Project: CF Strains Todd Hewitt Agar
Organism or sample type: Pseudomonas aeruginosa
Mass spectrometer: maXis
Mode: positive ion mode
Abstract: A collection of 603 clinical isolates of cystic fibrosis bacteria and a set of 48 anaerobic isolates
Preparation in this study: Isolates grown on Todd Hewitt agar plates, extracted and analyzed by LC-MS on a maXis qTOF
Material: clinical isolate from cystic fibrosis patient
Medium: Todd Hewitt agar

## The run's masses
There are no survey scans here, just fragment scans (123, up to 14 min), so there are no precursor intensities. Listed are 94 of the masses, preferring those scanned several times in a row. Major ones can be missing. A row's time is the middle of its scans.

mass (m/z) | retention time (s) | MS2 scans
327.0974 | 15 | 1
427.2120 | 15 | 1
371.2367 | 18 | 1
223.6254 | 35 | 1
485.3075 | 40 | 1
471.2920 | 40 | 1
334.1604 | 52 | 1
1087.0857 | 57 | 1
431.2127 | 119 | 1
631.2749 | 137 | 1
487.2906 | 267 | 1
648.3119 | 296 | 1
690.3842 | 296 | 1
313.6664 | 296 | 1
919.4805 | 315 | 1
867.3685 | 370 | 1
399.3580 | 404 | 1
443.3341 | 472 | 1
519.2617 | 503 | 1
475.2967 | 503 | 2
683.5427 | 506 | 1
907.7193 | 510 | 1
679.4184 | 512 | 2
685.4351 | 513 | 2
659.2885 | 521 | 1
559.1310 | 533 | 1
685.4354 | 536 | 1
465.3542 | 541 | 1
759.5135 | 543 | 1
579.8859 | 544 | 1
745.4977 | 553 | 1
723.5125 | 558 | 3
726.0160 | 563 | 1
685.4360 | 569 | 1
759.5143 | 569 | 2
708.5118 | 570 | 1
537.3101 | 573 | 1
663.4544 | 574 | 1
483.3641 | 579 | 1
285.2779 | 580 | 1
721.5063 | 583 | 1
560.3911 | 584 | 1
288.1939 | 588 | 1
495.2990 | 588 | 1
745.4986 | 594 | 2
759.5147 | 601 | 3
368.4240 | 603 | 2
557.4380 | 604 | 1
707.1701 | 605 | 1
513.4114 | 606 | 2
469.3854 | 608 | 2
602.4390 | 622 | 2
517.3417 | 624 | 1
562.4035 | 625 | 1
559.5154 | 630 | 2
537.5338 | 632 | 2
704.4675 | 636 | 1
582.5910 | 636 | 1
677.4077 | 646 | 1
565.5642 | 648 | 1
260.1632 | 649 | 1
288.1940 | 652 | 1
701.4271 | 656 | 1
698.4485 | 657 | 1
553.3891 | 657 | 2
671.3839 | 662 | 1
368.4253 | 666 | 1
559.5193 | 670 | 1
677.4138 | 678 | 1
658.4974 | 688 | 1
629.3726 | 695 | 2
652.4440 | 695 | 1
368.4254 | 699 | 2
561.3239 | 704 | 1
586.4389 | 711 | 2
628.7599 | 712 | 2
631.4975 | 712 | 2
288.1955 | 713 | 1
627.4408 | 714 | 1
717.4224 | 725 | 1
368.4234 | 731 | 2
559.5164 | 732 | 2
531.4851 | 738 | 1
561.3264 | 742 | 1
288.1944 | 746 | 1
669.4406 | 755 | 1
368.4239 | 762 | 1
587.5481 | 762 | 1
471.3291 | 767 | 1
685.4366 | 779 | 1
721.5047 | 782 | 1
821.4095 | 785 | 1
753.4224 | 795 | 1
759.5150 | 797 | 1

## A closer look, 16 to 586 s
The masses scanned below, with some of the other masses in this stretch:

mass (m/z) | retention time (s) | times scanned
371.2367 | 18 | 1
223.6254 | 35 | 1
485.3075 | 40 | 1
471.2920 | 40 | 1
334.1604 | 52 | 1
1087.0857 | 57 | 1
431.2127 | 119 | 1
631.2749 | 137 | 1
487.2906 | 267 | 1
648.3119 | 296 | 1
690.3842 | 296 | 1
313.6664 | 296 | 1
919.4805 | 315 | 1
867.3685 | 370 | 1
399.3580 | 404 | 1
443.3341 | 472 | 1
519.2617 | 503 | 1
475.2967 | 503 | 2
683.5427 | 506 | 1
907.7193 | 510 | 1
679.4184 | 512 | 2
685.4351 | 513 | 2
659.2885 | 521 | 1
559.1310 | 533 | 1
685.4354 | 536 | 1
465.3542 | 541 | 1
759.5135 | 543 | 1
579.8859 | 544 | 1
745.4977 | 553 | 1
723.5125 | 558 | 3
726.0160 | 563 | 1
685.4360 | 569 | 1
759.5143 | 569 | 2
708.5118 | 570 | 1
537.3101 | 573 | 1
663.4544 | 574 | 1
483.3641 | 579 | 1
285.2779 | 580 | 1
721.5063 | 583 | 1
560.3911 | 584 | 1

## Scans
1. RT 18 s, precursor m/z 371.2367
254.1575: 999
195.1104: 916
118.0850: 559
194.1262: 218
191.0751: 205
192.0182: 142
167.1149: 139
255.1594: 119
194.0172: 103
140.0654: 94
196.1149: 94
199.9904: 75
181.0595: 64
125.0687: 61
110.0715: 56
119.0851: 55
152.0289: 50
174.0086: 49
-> Small ions: 119.0851 C9H11+, 118.0850 C5H12NO2+. Formula: undetermined. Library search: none.

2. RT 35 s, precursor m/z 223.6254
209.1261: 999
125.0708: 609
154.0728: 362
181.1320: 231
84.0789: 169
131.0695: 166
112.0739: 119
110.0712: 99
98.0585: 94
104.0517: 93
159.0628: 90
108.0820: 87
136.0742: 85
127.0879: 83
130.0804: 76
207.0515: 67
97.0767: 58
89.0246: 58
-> Formula: undetermined. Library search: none.

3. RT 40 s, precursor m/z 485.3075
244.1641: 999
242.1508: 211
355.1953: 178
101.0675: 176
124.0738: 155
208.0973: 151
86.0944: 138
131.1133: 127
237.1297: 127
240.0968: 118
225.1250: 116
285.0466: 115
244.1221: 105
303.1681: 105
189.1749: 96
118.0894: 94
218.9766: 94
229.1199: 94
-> Tentative composition C22H41N6O6+. This spectrum alone may not be enough to confirm it.
Annotated peaks: 355.1953 C16H27N4O5+ | 244.1641 C11H22N3O3+ | 240.0968 C10H14N3O4+ | 237.1297 C6H17N6O4+ | 208.0973 C11H14NO3+

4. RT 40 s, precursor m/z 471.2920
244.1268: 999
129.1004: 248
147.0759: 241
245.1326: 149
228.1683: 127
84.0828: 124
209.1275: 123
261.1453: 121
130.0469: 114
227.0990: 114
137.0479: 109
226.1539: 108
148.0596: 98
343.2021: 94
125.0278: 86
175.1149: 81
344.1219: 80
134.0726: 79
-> Tentative composition C21H39N6O6+.
Annotated peaks: 261.1453 C11H21N2O5+ | 227.0990 C5H15N4O6+ | 226.1539 C11H20N3O2+ | 209.1275 C11H17N2O2+ | 148.0596 C5H10NO4+ | 147.0759 C5H11N2O3+

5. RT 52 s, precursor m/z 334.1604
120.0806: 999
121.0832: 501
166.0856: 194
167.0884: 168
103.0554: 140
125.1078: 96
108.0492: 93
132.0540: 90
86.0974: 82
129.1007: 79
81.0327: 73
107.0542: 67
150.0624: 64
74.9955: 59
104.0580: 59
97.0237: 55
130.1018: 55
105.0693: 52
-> Small ions: 125.1078 C7H13N2+, 120.0806 C8H10N+, 105.0693 C8H9+, 86.0974 C5H12N+. Tentative formulas, best first: C13H24N3O7+ 0.12. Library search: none.

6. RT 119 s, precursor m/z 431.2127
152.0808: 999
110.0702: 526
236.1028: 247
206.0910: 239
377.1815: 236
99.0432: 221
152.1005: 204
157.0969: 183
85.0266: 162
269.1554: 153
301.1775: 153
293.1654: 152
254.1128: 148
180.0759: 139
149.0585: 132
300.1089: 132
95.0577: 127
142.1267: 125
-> Precursor loses 3 H2O to 377.1815. Formula: undetermined. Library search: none.

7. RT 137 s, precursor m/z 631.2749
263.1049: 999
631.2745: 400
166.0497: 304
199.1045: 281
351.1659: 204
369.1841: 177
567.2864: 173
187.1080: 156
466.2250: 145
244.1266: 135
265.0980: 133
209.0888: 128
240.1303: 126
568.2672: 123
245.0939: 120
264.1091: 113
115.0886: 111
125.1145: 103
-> C26H43N6O10S+; most likely C26H42N6O10S as [M+H]+. No structure assigned. This scan alone may not settle the call.
Ranked candidates for C26H42N6O10S [M+H]+: 0.14 CS(=O)CCC(NC(=O)C1CCCN1C(=O)C(CCC(=O)O)NC(=O)C(CCCCN)NC(=O)C1CCC(=O)N1)C(=O)O (in silico) | 0.86 something else
Annotated peaks: 631.2745 C26H43N6O10S+ (precursor) | 240.1303 C6H18N5O5+ | 199.1045 C4H15N4O5+ | 187.1080 C8H15N2O3+ | 166.0497 C8H8NO3+

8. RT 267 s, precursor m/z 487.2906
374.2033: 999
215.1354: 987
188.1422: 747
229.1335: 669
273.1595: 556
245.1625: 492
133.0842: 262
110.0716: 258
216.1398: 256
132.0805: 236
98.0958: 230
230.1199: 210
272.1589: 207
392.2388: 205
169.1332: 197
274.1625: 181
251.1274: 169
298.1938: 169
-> C26H39N4O5+; most likely C26H38N4O5 as [M+H]+. No structure assigned. This scan alone may not settle the call.
Annotated peaks: 392.2388 C22H34NO5+ (loss of C4H5N3) | 374.2033 C20H28N3O4+ | 273.1595 C16H21N2O2+ | 272.1589 C12H22N3O4+ | 245.1625 C15H21N2O+ | 229.1335 C14H17N2O+ | 188.1422 C13H18N+ | 169.1332 C9H17N2O+ | 132.0805 C9H10N+ | 110.0716 C5H8N3+ | 98.0958 C6H12N+

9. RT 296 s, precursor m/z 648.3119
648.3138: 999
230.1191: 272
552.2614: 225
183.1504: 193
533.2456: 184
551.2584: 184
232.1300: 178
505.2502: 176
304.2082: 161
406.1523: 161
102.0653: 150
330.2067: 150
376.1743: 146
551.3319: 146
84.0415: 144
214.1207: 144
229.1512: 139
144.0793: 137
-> Tentative composition C31H43N7NaO7+. Another ion of the same compound would help confirm this.
Annotated peaks: 648.3138 C31H43N7NaO7+ (precursor) | 551.3319 C30H43N6O4+ (loss of CNNaO3) | 229.1512 C9H22N2NaO3+ | 144.0793 C10H10N+ | 102.0653 C3H8N3O+ | 84.0415 C2H7NNaO+

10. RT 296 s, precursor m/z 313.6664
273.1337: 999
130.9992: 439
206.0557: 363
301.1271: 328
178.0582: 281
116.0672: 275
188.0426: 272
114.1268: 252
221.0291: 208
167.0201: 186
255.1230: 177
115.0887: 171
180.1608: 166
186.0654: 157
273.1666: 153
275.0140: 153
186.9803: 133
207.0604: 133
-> Formula: undetermined. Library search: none.

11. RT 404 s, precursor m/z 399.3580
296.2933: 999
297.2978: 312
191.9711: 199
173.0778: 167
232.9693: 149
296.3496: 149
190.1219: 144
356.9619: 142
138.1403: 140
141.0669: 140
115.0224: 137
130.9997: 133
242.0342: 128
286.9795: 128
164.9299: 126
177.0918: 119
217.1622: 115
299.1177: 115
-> C23H47N2O3+; most likely C23H46N2O3 as [M+H]+. No structure assigned. Some main peaks are unassigned, so the spectrum may be mixed.

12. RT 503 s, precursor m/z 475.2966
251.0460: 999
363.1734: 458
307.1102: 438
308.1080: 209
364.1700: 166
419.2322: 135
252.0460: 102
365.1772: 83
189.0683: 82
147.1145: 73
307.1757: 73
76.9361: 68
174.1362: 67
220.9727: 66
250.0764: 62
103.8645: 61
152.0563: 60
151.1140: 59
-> Tentative composition C28H44O4P+. Class: Organic phosphoric acids and derivatives.
Ranked candidates for C28H43O4P [M+H]+: 0.19 CC(C)(C)CC(C)(C)c1ccc(OP(=O)(O)Oc2ccc(C(C)(C)CC(C)(C)C)cc2)cc1 | 0.19 bis(4-tert-butylphenyl) 2-ethylhexyl phosphate, CCCCC(CC)COP(=O)(Oc1ccc(C(C)(C)C)cc1)Oc1ccc(C(C)(C)C)cc1 | 0.05 bis(2,4-ditert-butylphenyl) hydrogen phosphate, CC(C)(C)c1ccc(OP(=O)(O)Oc2ccc(C(C)(C)C)cc2C(C)(C)C)c(C(C)(C)C)c1 | 0.57 something else
Annotated peaks: 419.2322 C24H36O4P+ (loss of C4H8) | 363.1734 C20H28O4P+ | 307.1102 C16H20O4P+ | 251.0460 C12H12O4P+

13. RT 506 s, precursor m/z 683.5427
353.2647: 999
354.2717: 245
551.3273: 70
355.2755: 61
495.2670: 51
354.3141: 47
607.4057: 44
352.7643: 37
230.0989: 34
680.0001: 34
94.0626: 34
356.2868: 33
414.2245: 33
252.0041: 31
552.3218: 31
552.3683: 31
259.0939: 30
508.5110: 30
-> The ion is C38H76NaO8+. This scan alone may not settle the call.

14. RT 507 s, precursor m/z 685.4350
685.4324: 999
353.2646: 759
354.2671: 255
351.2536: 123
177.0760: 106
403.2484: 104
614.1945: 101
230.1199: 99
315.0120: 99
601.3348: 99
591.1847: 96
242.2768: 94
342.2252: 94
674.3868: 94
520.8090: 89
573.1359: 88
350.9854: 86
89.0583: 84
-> The ion is C42H63NaO4P+. Another ion of the same compound would help confirm this.

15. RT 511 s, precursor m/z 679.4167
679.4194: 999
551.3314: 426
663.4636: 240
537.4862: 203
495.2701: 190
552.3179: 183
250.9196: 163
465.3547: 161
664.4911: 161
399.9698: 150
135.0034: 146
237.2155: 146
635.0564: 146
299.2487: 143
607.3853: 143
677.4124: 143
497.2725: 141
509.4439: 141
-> Tentative composition C39H60NaO8+. Another ion of the same compound would help confirm this. Some main peaks are unassigned, so the spectrum may be mixed.

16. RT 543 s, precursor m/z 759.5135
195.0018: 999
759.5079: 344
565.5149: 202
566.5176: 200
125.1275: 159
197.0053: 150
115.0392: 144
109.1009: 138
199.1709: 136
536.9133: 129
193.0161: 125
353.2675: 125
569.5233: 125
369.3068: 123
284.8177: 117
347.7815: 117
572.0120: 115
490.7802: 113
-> Tentative composition C39H77NaO10P+.
Annotated peaks: 759.5079 C39H77NaO10P+ (precursor) | 569.5233 C37H70NaO2+ | 195.0018 C3H9NaO6P+ | 115.0392 C5H7O3+ | 109.1009 C8H13+

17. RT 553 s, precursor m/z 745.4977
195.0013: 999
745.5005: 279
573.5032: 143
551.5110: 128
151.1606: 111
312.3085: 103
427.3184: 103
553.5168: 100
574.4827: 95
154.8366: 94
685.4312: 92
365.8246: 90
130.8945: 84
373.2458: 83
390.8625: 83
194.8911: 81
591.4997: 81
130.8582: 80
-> Tentative composition C38H75NaO10P+.
Annotated peaks: 591.4997 C37H67O5+ | 553.5168 C35H69O4+ | 427.3184 C21H48O6P+ | 195.0013 C3H9NaO6P+

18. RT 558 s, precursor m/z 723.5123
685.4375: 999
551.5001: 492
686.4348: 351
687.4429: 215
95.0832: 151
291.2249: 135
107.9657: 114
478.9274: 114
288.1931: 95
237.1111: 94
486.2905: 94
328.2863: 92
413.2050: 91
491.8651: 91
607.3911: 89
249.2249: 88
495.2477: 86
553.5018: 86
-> Tentative composition C38H76O10P+. Another ion of the same compound would help confirm this. Some main peaks are unassigned, so the spectrum may be mixed.

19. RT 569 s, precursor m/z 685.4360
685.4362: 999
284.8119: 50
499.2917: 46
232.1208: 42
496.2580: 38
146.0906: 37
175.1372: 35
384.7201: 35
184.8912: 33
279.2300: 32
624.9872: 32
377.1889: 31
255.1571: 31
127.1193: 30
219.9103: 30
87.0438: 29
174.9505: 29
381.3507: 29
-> The ion is C42H63NaO4P+. Another ion of the same compound would help confirm this.

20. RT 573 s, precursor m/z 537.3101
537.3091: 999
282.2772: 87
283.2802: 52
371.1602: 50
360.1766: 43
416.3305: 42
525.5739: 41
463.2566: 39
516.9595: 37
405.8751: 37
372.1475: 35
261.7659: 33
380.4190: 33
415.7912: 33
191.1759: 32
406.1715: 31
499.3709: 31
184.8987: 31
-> Tentative composition C31H47NaO4P+. Another ion of the same compound would help confirm this.

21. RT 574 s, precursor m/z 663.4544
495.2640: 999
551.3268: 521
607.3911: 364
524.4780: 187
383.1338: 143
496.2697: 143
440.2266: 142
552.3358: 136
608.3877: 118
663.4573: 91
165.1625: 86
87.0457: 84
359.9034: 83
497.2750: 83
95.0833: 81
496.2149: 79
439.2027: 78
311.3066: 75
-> Tentatively Tris(2,4-di-tert-butylphenyl)phosphate, CC(C)(C)c1ccc(OP(=O)(Oc2ccc(C(C)(C)C)cc2C(C)(C)C)Oc2ccc(C(C)(C)C)cc2C(C)(C)C)c(C(C)(C)C)c1 or a related isomer (C42H63O4P, [M+H]+).
Ranked candidates for C42H63O4P [M+H]+: 0.43 Tris(2,4-di-tert-butylphenyl)phosphate, CC(C)(C)c1ccc(OP(=O)(Oc2ccc(C(C)(C)C)cc2C(C)(C)C)Oc2ccc(C(C)(C)C)cc2C(C)(C)C)c(C(C)(C)C)c1 | 0.09 tris(2,6-ditert-butylphenyl) phosphate, CC(C)(C)c1cccc(C(C)(C)C)c1OP(=O)(Oc1c(C(C)(C)C)cccc1C(C)(C)C)Oc1c(C(C)(C)C)cccc1C(C)(C)C | 0.03 tris(2,5-ditert-butylphenyl) phosphate, CC(C)(C)c1ccc(C(C)(C)C)c(OP(=O)(Oc2cc(C(C)(C)C)ccc2C(C)(C)C)Oc2cc(C(C)(C)C)ccc2C(C)(C)C)c1 | 0.03 tris(2,3-ditert-butylphenyl) phosphate, CC(C)(C)c1cccc(OP(=O)(Oc2cccc(C(C)(C)C)c2C(C)(C)C)Oc2cccc(C(C)(C)C)c2C(C)(C)C)c1C(C)(C)C | 0.42 something else
Annotated peaks: 663.4573 C42H64O4P+ (precursor) | 607.3911 C38H56O4P+ (loss of C4H8) | 551.3268 C34H48O4P+ | 495.2640 C30H40O4P+ | 439.2027 C26H32O4P+ | 165.1625 C12H21+

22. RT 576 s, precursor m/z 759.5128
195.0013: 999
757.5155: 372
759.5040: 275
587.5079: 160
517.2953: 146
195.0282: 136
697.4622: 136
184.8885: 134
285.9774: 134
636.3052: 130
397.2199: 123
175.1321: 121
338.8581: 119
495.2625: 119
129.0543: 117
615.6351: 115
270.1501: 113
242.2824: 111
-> Tentative composition C39H77NaO10P+. This scan alone may not settle the call.

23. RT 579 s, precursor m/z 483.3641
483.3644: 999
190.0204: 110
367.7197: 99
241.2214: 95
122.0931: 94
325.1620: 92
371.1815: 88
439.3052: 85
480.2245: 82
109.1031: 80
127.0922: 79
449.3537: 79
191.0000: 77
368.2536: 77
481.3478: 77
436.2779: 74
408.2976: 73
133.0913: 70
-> Tentative composition C26H52NaO6+. Another ion of the same compound would help confirm this.

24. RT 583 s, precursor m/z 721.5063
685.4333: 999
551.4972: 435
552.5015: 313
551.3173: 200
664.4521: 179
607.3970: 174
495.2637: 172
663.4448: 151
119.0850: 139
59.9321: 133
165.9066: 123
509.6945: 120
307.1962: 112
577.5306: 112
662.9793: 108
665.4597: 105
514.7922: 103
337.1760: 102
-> Tentative composition C44H70N2O4P+. Another ion of the same compound would help confirm this.

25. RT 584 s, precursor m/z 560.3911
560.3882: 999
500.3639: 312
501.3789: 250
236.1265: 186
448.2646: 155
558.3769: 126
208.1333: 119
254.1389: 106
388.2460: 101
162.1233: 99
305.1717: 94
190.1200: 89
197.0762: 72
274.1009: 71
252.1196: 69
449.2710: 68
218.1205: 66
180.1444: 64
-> C31H55NNaO6+; most likely C31H55NO6 as [M+Na]+. No structure assigned. This scan alone may not settle the call.
Annotated peaks: 560.3882 C31H55NNaO6+ (precursor) | 448.2646 C23H39NNaO6+ | 388.2460 C21H35NNaO4+ | 254.1389 C13H20NO4+ | 252.1196 C11H19NNaO4+ | 208.1333 C12H18NO2+ | 197.0762 C8H14NaO4+ | 190.1200 C10H17NNaO+

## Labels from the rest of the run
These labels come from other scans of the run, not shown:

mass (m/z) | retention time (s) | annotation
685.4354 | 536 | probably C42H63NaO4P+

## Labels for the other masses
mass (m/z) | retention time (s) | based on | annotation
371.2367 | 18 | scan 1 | unknown
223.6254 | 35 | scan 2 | unknown
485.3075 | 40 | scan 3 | tentatively C22H41N6O6+
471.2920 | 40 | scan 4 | tentatively C21H39N6O6+
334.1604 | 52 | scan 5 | unknown
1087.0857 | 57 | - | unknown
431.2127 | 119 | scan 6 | unknown
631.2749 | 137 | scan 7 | probably C26H42N6O10S [M+H]+
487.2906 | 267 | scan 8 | probably C26H38N4O5 [M+H]+
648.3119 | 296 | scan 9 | tentatively C31H43N7NaO7+
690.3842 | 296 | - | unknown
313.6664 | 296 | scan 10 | unknown
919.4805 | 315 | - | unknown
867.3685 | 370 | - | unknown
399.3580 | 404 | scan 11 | probably C23H46N2O3 [M+H]+ (the spectrum may be mixed)
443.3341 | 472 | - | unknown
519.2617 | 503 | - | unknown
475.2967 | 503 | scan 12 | tentatively C28H44O4P+
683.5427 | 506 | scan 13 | probably C38H76NaO8+
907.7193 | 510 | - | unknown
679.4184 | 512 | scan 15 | tentatively C39H60NaO8+ (the spectrum may be mixed)
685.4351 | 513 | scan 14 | probably C42H63NaO4P+
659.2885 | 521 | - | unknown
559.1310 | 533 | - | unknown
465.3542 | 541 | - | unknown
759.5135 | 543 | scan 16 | tentatively C39H77NaO10P+
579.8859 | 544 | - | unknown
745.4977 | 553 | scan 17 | tentatively C38H75NaO10P+
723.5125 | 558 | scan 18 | tentatively C38H76O10P+ (the spectrum may be mixed)
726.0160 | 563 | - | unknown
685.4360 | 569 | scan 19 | probably C42H63NaO4P+
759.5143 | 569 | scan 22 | tentatively C39H77NaO10P+
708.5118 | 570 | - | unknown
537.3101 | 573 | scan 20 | tentatively C31H47NaO4P+
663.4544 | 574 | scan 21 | tentatively Tris(2,4-di-tert-butylphenyl)phosphate or an isomer, C42H63O4P [M+H]+, usually a lab contaminant
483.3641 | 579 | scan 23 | tentatively C26H52NaO6+
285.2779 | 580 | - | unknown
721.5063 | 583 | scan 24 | tentatively C44H70N2O4P+
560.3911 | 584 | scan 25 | probably C31H55NO6 [M+Na]+